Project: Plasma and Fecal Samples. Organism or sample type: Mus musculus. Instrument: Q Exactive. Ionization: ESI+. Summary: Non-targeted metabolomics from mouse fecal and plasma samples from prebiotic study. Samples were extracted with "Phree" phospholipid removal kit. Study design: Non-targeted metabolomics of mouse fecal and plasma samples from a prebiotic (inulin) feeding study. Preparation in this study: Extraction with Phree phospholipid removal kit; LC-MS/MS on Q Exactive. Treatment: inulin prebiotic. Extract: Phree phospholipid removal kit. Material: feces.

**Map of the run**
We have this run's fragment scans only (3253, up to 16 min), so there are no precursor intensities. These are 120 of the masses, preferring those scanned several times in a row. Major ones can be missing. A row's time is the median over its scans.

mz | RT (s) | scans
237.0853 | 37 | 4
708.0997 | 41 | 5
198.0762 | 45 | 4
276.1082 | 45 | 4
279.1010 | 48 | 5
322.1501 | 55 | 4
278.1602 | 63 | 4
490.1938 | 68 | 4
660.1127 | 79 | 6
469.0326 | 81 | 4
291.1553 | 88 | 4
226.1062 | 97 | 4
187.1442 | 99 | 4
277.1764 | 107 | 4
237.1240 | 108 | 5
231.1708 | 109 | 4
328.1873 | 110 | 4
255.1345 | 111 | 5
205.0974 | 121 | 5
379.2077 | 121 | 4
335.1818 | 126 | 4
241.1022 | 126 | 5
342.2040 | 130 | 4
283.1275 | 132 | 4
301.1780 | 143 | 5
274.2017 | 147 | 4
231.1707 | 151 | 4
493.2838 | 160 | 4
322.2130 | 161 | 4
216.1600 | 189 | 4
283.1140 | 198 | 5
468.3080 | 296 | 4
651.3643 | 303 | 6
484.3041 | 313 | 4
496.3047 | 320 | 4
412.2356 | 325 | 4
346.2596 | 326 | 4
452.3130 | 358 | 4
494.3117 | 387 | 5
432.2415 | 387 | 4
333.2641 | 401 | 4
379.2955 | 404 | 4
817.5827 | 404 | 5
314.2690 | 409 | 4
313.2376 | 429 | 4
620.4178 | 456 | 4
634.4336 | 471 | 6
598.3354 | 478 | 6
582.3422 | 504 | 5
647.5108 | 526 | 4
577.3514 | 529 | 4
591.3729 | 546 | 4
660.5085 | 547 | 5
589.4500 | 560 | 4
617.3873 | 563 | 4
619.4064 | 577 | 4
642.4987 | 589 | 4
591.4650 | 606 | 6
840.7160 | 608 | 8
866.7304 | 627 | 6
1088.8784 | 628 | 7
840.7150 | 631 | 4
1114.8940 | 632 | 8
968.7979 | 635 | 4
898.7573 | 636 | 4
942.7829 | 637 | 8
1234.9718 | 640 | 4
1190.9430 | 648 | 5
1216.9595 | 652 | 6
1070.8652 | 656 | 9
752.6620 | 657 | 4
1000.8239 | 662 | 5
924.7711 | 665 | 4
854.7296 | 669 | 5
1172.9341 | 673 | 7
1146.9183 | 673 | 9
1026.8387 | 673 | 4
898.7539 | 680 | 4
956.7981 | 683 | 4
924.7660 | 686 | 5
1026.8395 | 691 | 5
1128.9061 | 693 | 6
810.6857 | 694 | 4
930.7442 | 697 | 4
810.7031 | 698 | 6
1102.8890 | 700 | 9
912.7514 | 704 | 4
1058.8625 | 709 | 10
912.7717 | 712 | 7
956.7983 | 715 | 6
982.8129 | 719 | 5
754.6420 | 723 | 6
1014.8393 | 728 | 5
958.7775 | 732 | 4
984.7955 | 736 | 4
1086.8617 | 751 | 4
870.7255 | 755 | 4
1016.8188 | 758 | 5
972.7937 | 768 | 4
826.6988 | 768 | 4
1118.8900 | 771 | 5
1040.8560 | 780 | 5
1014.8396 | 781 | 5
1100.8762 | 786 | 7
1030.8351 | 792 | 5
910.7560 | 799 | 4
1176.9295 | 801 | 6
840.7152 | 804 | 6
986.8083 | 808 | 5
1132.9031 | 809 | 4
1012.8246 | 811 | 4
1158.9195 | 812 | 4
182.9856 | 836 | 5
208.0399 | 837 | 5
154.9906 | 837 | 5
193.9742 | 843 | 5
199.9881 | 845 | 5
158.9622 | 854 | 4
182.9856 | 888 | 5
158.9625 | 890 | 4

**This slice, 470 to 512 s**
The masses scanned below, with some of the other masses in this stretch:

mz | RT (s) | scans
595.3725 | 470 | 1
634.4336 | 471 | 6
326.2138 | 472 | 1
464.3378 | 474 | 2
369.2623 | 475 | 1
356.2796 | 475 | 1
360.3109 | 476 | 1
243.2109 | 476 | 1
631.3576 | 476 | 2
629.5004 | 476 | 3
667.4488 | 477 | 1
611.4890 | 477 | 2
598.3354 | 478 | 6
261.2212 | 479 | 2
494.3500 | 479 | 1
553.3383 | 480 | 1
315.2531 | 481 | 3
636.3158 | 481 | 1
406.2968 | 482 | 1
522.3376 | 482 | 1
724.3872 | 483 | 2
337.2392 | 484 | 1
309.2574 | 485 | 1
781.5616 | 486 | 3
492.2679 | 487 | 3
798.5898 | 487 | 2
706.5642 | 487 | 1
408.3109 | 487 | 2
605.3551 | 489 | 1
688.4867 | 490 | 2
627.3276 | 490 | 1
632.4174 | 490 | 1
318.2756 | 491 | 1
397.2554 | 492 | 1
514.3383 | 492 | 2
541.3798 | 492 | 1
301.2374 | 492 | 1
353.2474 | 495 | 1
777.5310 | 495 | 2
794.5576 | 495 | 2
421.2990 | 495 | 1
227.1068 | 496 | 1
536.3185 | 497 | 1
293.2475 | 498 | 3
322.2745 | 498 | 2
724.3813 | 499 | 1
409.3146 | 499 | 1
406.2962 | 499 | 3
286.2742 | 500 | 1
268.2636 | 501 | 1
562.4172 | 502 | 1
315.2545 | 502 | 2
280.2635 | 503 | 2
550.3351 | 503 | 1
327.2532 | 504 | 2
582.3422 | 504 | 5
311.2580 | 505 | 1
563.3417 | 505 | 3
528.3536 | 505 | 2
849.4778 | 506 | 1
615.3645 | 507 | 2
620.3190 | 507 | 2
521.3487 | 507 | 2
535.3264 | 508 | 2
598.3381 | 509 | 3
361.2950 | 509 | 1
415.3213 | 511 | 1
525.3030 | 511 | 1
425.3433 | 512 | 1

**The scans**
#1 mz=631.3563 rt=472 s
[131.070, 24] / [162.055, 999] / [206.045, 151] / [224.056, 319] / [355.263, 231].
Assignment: Ion C34H51N2O9+, likely [M+NH4]+ of C34H47NO9; structure open.
Assigned peaks: 162.055 = C9H8NO2+ | 206.045 = C10H8NO4+ | 224.056 = C10H10NO5+ | 355.263 = C24H35O2+

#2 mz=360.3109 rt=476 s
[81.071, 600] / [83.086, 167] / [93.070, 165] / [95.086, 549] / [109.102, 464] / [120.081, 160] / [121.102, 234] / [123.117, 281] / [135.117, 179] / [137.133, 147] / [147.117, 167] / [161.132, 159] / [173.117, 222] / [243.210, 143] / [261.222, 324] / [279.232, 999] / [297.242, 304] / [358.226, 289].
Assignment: Ion C20H42NO4+, likely [M+NH4]+ of C20H38O4; structure open.
Assigned peaks: 81.071 = C6H9+ | 83.086 = C6H11+ | 93.070 = C7H9+ | 95.086 = C7H11+ | 109.102 = C8H13+ | 123.117 = C9H15+ | 135.117 = C10H15+ | 137.133 = C10H17+ | 147.117 = C11H15+ | 161.132 = C12H17+ | 173.117 = C9H17O3+ (C11H25NO lost) | 243.210 = C18H27+ | 261.222 = C18H29O+ | 279.232 = C18H31O2+ | 297.242 = C18H33O3+

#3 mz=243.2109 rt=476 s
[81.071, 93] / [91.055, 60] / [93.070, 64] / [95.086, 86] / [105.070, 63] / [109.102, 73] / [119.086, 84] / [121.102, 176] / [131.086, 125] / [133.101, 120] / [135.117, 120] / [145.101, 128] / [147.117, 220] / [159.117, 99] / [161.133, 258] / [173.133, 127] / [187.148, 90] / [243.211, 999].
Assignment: The ion is C18H27+.
Assigned peaks: 81.071 = C6H9+ (C12H18 lost) | 91.055 = C7H7+ (C11H20 lost) | 93.070 = C7H9+ (C11H18 lost) | 95.086 = C7H11+ (C11H16 lost) | 105.070 = C8H9+ (C10H18 lost) | 109.102 = C8H13+ (C10H14 lost) | 119.086 = C9H11+ (C9H16 lost) | 131.086 = C10H11+ (C8H16 lost) | 133.101 = C10H13+ (C8H14 lost) | 135.117 = C10H15+ (C8H12 lost) | 145.101 = C11H13+ (C7H14 lost) | 147.117 = C11H15+ (C7H12 lost) | 159.117 = C12H15+ (C6H12 lost) | 161.133 = C12H17+ (C6H10 lost) | 173.133 = C13H17+ (C5H10 lost) | 187.148 = C14H19+ (C4H8 lost) | 243.211 = C18H27+ (precursor)

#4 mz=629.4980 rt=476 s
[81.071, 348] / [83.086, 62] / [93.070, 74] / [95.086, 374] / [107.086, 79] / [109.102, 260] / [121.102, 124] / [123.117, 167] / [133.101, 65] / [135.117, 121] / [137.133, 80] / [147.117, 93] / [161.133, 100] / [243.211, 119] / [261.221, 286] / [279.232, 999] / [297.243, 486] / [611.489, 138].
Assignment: Best ion formula, uncertain: C36H69O8+. This ion alone may not settle the call.
Assigned peaks: 81.071 = C6H9+ | 83.086 = C6H11+ | 93.070 = C7H9+ | 95.086 = C7H11+ | 107.086 = C8H11+ | 109.102 = C8H13+ | 123.117 = C9H15+ | 133.101 = C10H13+ | 135.117 = C10H15+ | 137.133 = C10H17+ | 147.117 = C11H15+ | 161.133 = C12H17+ | 243.211 = C18H27+ | 261.221 = C18H29O+ | 279.232 = C18H31O2+ | 297.243 = C18H33O3+ | 611.489 = C36H67O7+ (H2O lost)

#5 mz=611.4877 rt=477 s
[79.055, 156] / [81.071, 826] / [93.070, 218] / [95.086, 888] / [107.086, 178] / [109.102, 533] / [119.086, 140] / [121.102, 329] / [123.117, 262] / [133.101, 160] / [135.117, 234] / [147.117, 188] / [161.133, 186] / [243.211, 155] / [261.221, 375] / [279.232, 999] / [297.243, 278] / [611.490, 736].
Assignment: Best ion formula, uncertain: C36H67O7+.
Candidates for C36H68O8 [M+H-H2O]+, with the chance of each: CCCCCC=CCC(O)C(O)CCCCCCCC(=O)OC(CCCCCCCC(=O)O)C(O)CCCCCCCCO (in silico): 7% | CCCCCC=CCC(O)C(O)CCCCCCCC(=O)OC(CCCCCCCC(=O)O)C(O)CC(O)CCCCCC (in silico): 6% | something else: 87%
Assigned peaks: 79.055 = C6H7+ | 81.071 = C6H9+ | 93.070 = C7H9+ | 95.086 = C7H11+ | 107.086 = C8H11+ | 109.102 = C8H13+ | 119.086 = C9H11+ | 123.117 = C9H15+ | 133.101 = C10H13+ | 135.117 = C10H15+ | 147.117 = C11H15+ | 161.133 = C12H17+ | 243.211 = C18H27+ | 261.221 = C18H29O+ | 279.232 = C18H31O2+ | 297.243 = C18H33O3+ | 611.490 = C36H67O7+ (precursor)

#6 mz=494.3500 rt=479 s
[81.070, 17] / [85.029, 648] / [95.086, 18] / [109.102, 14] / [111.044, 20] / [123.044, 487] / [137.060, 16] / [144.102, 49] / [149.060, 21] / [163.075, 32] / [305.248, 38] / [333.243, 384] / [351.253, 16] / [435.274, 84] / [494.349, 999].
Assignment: Lipid: CAR 21:4;O2 (C28H47NO6, [M+H]+).
Assigned peaks: 85.029 = C4H5O2+ | 123.044 = C7H7O2+ | 144.102 = C7H14NO2+ | 163.075 = C10H11O2+ | 305.248 = C20H33O2+ (C8H15NO4 lost) | 333.243 = C21H33O3+ (C7H15NO3 lost) | 435.274 = C25H39O6+ (C3H9N lost) | 494.349 = C28H48NO6+ (precursor)

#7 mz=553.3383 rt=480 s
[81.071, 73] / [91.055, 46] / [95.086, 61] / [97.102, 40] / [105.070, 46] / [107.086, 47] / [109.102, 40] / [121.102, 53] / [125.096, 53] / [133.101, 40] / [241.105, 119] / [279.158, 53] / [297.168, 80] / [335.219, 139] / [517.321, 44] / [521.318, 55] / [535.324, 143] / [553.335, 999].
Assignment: Small ions: 133.101 C10H13+, 125.096 C8H13O+, 109.102 C8H13+, 107.086 C8H11+, 105.070 C8H9+, 97.102 C7H13+, 95.086 C7H11+, 91.055 C7H7+, 81.071 C6H9+. Commonly read as 91.055 (benzyl or tropylium), though other structures fit.

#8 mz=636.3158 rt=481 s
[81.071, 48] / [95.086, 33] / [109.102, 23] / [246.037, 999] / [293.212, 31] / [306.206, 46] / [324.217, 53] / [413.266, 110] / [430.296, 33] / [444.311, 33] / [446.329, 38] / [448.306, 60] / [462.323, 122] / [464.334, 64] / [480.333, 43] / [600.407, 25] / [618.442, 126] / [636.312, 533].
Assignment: Ion C34H47NNaO9+, likely [M+Na]+ of C34H47NO9; structure open. This ion alone may not settle the call.
Assigned peaks: 81.071 = C6H9+ | 246.037 = C10H9NNaO5+ | 306.206 = C18H28NO3+ | 324.217 = C18H30NO4+ | 413.266 = C24H38NaO4+ | 462.323 = C27H44NO5+ (C7H3NaO4 lost) | 636.312 = C34H47NNaO9+ (precursor)

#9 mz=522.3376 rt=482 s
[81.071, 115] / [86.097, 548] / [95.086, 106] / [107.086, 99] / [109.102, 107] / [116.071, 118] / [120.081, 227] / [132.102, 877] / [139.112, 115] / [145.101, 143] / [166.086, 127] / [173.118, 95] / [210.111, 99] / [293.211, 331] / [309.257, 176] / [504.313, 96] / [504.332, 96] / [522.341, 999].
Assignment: Small ions: 145.101 C11H13+, 139.112 C9H15O+, 132.102 C6H14NO2+, 120.081 C8H10N+, 116.071 C5H10NO2+, 109.102 C8H13+, 107.086 C8H11+, 95.086 C7H11+, 86.097 C5H12N+, 81.071 C6H9+. Commonly read as 120.081 (phenylalanine immonium), 86.097 (leucine or isoleucine immonium), though other structures fit.

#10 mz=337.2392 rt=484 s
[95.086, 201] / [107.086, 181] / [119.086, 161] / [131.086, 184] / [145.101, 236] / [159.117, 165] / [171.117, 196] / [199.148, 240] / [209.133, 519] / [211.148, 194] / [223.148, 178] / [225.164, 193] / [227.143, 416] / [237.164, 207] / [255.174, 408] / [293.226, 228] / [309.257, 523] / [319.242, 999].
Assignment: Best ion formula, uncertain: C20H33O4+.
Assigned peaks: 95.086 = C7H11+ | 107.086 = C8H11+ | 119.086 = C9H11+ | 131.086 = C10H11+ | 145.101 = C11H13+ (C9H20O4 lost) | 159.117 = C12H15+ (C8H18O4 lost) | 171.117 = C13H15+ | 223.148 = C17H19+ | 225.164 = C17H21+ | 237.164 = C18H21+ | 255.174 = C18H23O+

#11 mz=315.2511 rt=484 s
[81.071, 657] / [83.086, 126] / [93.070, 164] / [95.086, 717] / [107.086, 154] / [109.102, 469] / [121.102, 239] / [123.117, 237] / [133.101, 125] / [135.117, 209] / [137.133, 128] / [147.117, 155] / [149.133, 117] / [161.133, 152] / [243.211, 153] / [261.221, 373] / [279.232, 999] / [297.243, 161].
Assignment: Ion C18H35O4+, likely [M+H]+ of C18H34O4; structure open.
Candidates for C18H34O4 [M+H]+, with the chance of each: 18-hydroxy-(9,10)-epoxy-octadecanoate, O=C(O)CCCCCCCC1OC1CCCCCCCCO: 10% | something else: 90%
Assigned peaks: 81.071 = C6H9+ | 83.086 = C6H11+ | 93.070 = C7H9+ | 95.086 = C7H11+ | 107.086 = C8H11+ | 109.102 = C8H13+ | 123.117 = C9H15+ (C9H20O4 lost) | 133.101 = C10H13+ | 135.117 = C10H15+ | 137.133 = C10H17+ (C8H18O4 lost) | 147.117 = C11H15+ | 149.133 = C11H17+ | 161.133 = C12H17+ | 243.211 = C18H27+ | 261.221 = C18H29O+ (3 H2O lost) | 279.232 = C18H31O2+ (2 H2O lost) | 297.243 = C18H33O3+ (H2O lost)

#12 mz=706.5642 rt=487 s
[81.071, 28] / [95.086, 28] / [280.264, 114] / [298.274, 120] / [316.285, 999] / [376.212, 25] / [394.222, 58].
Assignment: Formula candidates: C42H76NO7+ 0.40.

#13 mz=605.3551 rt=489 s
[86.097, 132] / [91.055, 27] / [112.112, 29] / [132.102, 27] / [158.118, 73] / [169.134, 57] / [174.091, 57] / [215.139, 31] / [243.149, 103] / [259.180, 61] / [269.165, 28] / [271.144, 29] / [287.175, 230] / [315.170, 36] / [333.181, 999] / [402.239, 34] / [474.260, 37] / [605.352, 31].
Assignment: Best ion formula, uncertain: C31H49N4O8+.
Assigned peaks: 86.097 = C5H12N+ | 158.118 = C8H16NO2+ | 169.134 = C9H17N2O+ | 174.091 = C11H12NO+ | 243.149 = C15H19N2O+ | 259.180 = C16H23N2O+ | 287.175 = C17H23N2O2+ | 333.181 = C18H25N2O4+ | 605.352 = C31H49N4O8+ (precursor)

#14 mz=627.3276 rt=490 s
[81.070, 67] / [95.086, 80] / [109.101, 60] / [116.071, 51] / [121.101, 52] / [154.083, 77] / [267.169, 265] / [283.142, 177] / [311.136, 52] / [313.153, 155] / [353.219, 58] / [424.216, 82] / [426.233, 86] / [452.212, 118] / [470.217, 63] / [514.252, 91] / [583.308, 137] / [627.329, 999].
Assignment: Small ions: 116.071 C5H10NO2+, 109.101 C8H13+, 95.086 C7H11+, 81.070 C6H9+.

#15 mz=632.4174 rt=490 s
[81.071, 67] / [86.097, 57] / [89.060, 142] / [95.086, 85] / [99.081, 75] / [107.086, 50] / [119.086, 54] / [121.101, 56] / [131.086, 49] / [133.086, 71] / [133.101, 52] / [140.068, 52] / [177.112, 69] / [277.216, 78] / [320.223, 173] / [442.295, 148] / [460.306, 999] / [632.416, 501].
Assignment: Formula candidates: C36H58NO8+ 0.54. Assuming C36H58NO8+: assigned ions: 460.306 C27H42NO5+, 442.295 C27H40NO4+, 320.223 C19H30NO3+, 277.216 C18H29O2+, 133.101 C10H13+, 131.086 C10H11+, 119.086 C9H11+, 107.086 C8H11+, 99.081 C6H11O+, 95.086 C7H11+, 86.097 C5H12N+, 81.071 C6H9+.

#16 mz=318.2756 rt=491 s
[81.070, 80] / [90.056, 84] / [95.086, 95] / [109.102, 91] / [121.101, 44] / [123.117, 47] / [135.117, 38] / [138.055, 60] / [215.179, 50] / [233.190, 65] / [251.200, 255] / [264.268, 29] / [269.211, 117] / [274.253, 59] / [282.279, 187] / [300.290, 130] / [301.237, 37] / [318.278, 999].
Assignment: Small ions: 123.117 C9H15+, 109.102 C8H13+, 95.086 C7H11+, 90.056 C3H8NO2+, 81.070 C6H9+.

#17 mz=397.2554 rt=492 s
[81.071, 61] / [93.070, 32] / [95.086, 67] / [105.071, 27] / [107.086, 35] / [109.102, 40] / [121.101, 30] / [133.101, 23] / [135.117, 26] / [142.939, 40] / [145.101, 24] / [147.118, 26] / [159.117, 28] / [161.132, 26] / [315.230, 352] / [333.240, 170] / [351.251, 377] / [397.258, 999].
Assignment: Mass differences fit CH2O2 to 351.251, CH2O2 + H2O to 333.240. Small ions: 161.132 C12H17+, 159.117 C12H15+, 147.118 C11H15+, 145.101 C11H13+, 135.117 C10H15+, 133.101 C10H13+, 109.102 C8H13+, 107.086 C8H11+, 105.071 C8H9+, 95.086 C7H11+, 93.070 C7H9+, 81.071 C6H9+.

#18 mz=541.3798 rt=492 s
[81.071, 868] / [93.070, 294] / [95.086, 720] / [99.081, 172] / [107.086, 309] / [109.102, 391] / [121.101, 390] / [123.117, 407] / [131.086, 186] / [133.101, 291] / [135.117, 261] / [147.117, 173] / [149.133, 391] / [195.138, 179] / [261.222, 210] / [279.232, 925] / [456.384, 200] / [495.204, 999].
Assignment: Small ions: 149.133 C11H17+, 147.117 C11H15+, 135.117 C10H15+, 133.101 C10H13+, 131.086 C10H11+, 123.117 C9H15+, 109.102 C8H13+, 107.086 C8H11+, 99.081 C6H11O+, 95.086 C7H11+, 93.070 C7H9+, 81.071 C6H9+.

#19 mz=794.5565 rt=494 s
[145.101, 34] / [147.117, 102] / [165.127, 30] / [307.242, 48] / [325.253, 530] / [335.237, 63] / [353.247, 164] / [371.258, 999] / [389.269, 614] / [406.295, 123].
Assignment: Tentatively 3,12-Diketocholanic acid, CC(CCC(=O)O)C1CCC2C3CCC4CC(=O)CCC4(C)C3CC(=O)C12C (C24H36O4, [2M+NH4]+). This ion alone may not settle the call.
Assigned peaks: 147.117 = C11H15+ | 307.242 = C23H31+ | 325.253 = C23H33O+ | 335.237 = C24H31O+ | 353.247 = C24H33O2+ | 371.258 = C24H35O3+ | 389.269 = C24H37O4+ | 406.295 = C24H40NO4+

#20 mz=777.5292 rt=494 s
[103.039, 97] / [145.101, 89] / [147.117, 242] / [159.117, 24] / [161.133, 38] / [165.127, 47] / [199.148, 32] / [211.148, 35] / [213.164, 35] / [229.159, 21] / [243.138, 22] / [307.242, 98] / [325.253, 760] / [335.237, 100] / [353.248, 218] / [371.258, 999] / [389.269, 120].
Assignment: Appears at about the same time as scan 19, and together they fit one molecule, C24H36O4, as [2M+NH4]+ there and [2M+H]+ here. That would make the ion C48H73O8+.
Assigned peaks: 103.039 = C4H7O3+ | 145.101 = C11H13+ | 147.117 = C11H15+ | 165.127 = C11H17O+ | 307.242 = C23H31+ | 325.253 = C23H33O+ | 335.237 = C24H31O+ | 353.248 = C24H33O2+ | 371.258 = C24H35O3+ | 389.269 = C24H37O4+

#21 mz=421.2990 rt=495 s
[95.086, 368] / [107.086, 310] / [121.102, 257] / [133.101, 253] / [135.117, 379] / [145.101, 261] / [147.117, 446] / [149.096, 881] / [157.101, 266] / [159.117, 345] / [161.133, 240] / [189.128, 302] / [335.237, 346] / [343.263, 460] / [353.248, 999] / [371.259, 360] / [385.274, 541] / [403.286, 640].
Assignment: Small ions: 161.133 C12H17+, 159.117 C12H15+, 157.101 C12H13+, 149.096 C10H13O+, 147.117 C11H15+, 145.101 C11H13+, 135.117 C10H15+, 133.101 C10H13+, 107.086 C8H11+, 95.086 C7H11+.

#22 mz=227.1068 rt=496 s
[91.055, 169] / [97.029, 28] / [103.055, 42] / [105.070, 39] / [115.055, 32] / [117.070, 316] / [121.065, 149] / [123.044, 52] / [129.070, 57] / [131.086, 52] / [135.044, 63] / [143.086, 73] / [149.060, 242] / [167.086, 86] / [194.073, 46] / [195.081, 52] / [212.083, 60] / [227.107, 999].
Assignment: Tentatively Pinosylvin methyl ether, COc1cc(O)cc(C=Cc2ccccc2)c1 (C15H14O2, [M+H]+). Class: Stilbenes.
Candidates for C15H14O2 [M+H]+, with the chance of each: Pinosylvin methyl ether, COc1cc(O)cc(C=Cc2ccccc2)c1: 65% | C=C1C(OC)=CC(=O)C1C=Cc1ccccc1: 4% | 5-methoxy-2-[(E)-2-phenylethenyl]phenol, COc1ccc(C=Cc2ccccc2)c(O)c1: 3% | something else: 28%
Assigned peaks: 91.055 = C7H7+ (C8H8O2 lost) | 97.029 = C5H5O2+ (C10H10 lost) | 103.055 = C8H7+ (C7H8O2 lost) | 105.070 = C8H9+ (C7H6O2 lost) | 115.055 = C9H7+ (C6H8O2 lost) | 117.070 = C9H9+ (C6H6O2 lost) | 121.065 = C8H9O+ (C7H6O lost) | 123.044 = C7H7O2+ (C8H8 lost) | 129.070 = C10H9+ (C5H6O2 lost) | 131.086 = C10H11+ (C5H4O2 lost) | 135.044 = C8H7O2+ (C7H8 lost) | 143.086 = C11H11+ (C4H4O2 lost) | 149.060 = C9H9O2+ (C6H6 lost) | 167.086 = C13H11+ (C2H4O2 lost) | 194.073 = C14H10O+• | 195.081 = C14H11O+ (CH4O lost) | 212.083 = C14H12O2+• | 227.107 = C15H15O2+ (precursor)

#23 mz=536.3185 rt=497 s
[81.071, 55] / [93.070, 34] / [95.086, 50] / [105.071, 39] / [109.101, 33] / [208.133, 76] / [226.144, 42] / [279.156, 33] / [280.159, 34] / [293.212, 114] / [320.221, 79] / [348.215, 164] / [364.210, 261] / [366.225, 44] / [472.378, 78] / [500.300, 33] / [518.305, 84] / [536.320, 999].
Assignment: Small ions: 109.101 C8H13+, 105.071 C8H9+, 95.086 C7H11+, 93.070 C7H9+, 81.071 C6H9+.

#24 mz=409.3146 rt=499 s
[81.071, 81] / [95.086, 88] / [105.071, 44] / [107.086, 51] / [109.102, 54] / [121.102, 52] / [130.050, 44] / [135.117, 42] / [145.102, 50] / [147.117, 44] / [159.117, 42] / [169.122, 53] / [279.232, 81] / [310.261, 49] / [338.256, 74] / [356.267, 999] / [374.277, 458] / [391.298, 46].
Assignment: The ion is C24H42NO4+. What was isolated is the M+1 isotope of that ion.

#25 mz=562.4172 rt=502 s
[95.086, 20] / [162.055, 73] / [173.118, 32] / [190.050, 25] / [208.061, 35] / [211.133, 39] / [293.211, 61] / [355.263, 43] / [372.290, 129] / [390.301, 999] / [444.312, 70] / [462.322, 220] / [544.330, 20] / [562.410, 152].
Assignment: Unknown.

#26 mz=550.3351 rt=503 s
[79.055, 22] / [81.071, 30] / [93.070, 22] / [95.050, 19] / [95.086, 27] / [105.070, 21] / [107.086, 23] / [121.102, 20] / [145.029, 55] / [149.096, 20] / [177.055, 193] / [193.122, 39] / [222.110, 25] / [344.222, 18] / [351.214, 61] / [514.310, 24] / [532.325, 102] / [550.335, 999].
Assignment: Mass differences fit H2O to 532.325. Formula candidates: C28H49NNaO8+ 0.86. Top candidate: [M+Na]+ of C28H49NO8. Assuming C28H49NNaO8+: fragment formulas: 532.325 C28H47NNaO7+, 351.214 C18H32NaO5+, 222.110 C10H17NNaO3+, 193.122 C12H17O2+, 177.055 C10H9O3+, 149.096 C10H13O+, 145.029 C9H5O2+, 107.086 C8H11+, 105.070 C8H9+, 95.086 C7H11+, 95.050 C6H7O+, 93.070 C7H9+, 81.071 C6H9+, 79.055 C6H7+.

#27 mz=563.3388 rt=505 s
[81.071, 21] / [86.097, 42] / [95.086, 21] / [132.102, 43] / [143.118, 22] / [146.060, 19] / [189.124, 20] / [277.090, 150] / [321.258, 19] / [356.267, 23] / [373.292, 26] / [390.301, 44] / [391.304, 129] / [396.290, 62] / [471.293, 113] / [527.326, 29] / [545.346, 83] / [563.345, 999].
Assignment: Small ions: 132.102 C6H14NO2+, 95.086 C7H11+, 86.097 C5H12N+, 81.071 C6H9+. Commonly read as 86.097 (leucine or isoleucine immonium), though other structures fit.

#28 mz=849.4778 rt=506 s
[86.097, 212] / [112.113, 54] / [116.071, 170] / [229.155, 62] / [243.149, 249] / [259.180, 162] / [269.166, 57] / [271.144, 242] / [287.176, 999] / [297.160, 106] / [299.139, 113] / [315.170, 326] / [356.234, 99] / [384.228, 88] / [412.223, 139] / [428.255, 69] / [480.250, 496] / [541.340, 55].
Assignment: Best ion formula, uncertain: C45H65N6O10+.
Assigned peaks: 86.097 = C5H12N+ | 112.113 = C7H14N+ | 116.071 = C5H10NO2+ | 229.155 = C11H21N2O3+ | 243.149 = C15H19N2O+ | 259.180 = C16H23N2O+ | 269.166 = C17H21N2O+ | 271.144 = C16H19N2O2+ | 287.176 = C17H23N2O2+ | 297.160 = C18H21N2O2+ | 299.139 = C17H19N2O3+ | 315.170 = C18H23N2O3+ | 356.234 = C21H30N3O2+ | 384.228 = C22H30N3O3+ | 412.223 = C23H30N3O4+ | 428.255 = C24H34N3O4+ | 480.250 = C27H34N3O5+

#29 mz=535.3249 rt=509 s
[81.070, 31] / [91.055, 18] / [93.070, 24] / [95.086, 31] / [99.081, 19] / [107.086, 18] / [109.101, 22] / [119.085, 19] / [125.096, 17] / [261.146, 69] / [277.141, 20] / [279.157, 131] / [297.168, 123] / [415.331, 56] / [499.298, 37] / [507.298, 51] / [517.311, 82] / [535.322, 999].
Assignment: Best ion formula, uncertain: C28H48NaO8+. This ion alone may not settle the call.
Assigned peaks: 81.070 = C6H9+ | 91.055 = C7H7+ | 93.070 = C7H9+ | 95.086 = C7H11+ | 99.081 = C6H11O+ | 107.086 = C8H11+ | 109.101 = C8H13+ | 119.085 = C9H11+ | 125.096 = C8H13O+ | 261.146 = C14H22NaO3+ | 277.141 = C14H22NaO4+ | 279.157 = C14H24NaO4+ | 297.168 = C14H26NaO5+ | 535.322 = C28H48NaO8+ (precursor)

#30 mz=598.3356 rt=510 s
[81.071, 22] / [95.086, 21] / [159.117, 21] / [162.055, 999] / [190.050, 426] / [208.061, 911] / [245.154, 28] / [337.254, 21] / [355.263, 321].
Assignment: Formula candidates: C27H53NO11P+ 0.57; C34H48NO8+ 0.10. Top candidate: [M+H]+ of C27H52NO11P. Assuming C27H53NO11P+: peaks explained: 208.061 C10H10NO4+, 190.050 C10H8NO3+, 162.055 C9H8NO2+.

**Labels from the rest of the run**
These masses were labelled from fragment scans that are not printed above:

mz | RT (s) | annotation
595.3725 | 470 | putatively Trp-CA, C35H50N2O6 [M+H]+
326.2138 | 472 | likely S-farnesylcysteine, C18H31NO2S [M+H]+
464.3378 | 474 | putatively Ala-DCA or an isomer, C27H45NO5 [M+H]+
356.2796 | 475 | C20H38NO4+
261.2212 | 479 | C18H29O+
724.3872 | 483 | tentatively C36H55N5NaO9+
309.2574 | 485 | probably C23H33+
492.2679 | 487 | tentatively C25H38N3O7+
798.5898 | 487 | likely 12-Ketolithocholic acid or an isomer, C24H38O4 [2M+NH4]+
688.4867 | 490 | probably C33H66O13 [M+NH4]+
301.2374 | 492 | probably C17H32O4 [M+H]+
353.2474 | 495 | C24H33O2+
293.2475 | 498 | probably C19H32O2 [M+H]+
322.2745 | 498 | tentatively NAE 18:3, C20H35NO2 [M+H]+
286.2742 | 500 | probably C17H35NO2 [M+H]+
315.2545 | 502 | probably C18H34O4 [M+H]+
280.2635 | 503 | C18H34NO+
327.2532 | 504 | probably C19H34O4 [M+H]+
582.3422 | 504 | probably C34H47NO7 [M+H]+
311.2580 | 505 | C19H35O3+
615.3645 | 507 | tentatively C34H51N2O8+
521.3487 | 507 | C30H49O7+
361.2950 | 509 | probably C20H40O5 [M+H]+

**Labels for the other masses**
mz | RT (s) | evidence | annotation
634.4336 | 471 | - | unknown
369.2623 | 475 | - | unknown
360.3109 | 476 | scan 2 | probably C20H38O4 [M+NH4]+
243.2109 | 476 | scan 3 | C18H27+
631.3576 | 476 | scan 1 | probably C34H47NO9 [M+NH4]+
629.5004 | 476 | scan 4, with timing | probably [2M+H]+ of the molecule that gives 315.2531 (C18H34O4)
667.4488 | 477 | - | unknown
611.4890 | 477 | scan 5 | tentatively C36H67O7+
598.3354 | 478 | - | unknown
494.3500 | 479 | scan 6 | CAR 21:4;O2, C28H47NO6 [M+H]+
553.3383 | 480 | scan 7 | unknown
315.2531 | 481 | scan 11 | probably C18H34O4 [M+H]+
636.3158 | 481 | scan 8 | probably C34H47NO9 [M+Na]+
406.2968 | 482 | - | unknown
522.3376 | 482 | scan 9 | unknown
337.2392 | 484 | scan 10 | tentatively C20H33O4+
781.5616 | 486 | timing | probably [2M+H]+ of the molecule that gives 798.5898 (likely 12-Ketolithocholic acid or an isomer)
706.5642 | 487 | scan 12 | unknown
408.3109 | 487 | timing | probably [M+NH4]+ of the molecule that gives 798.5898 (likely 12-Ketolithocholic acid or an isomer)
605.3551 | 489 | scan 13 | tentatively C31H49N4O8+
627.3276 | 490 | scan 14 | unknown
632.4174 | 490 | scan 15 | unknown
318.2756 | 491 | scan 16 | unknown
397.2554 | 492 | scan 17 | unknown
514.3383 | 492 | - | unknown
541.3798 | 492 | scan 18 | unknown
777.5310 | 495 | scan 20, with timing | probably [2M+H]+ of the molecule that gives 794.5576 (tentatively 3,12-Diketocholanic acid)
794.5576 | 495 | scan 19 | tentatively 3,12-Diketocholanic acid, C24H36O4 [2M+NH4]+
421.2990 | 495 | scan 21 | unknown
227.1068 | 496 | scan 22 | tentatively Pinosylvin methyl ether, C15H14O2 [M+H]+
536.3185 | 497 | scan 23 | unknown
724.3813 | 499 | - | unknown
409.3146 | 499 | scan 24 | perhaps an isotope peak of C24H42NO4+
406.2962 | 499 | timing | probably [M+NH4]+ of the molecule that gives 794.5576 (tentatively 3,12-Diketocholanic acid)
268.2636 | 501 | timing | probably [M+H-H2O]+ of the molecule that gives 286.2742 (C17H35NO2)
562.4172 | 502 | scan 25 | unknown
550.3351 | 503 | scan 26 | unknown
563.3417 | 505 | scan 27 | unknown
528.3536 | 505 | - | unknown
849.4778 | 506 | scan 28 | tentatively C45H65N6O10+
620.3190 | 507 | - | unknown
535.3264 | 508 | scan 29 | tentatively C28H48NaO8+
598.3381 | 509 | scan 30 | unknown
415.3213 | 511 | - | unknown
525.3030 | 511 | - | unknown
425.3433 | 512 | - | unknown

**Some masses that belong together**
- At 481 s, 2 masses probably come from one molecule, C18H34O4: 315.2531 [M+H]+ and 629.5004 [2M+H]+.
- At 487 s, 3 masses probably come from one molecule, likely 12-Ketolithocholic acid or an isomer (C24H38O4): 798.5898 [2M+NH4]+, 408.3109 [M+NH4]+ and 781.5616 [2M+H]+.
- At 495 s, 3 masses probably come from one molecule, tentatively 3,12-Diketocholanic acid (C24H36O4): 794.5576 [2M+NH4]+, 406.2962 [M+NH4]+ and 777.5310 [2M+H]+.
- At 500 s, 2 masses probably come from one molecule, C17H35NO2: 286.2742 [M+H]+ and 268.2636 [M+H-H2O]+.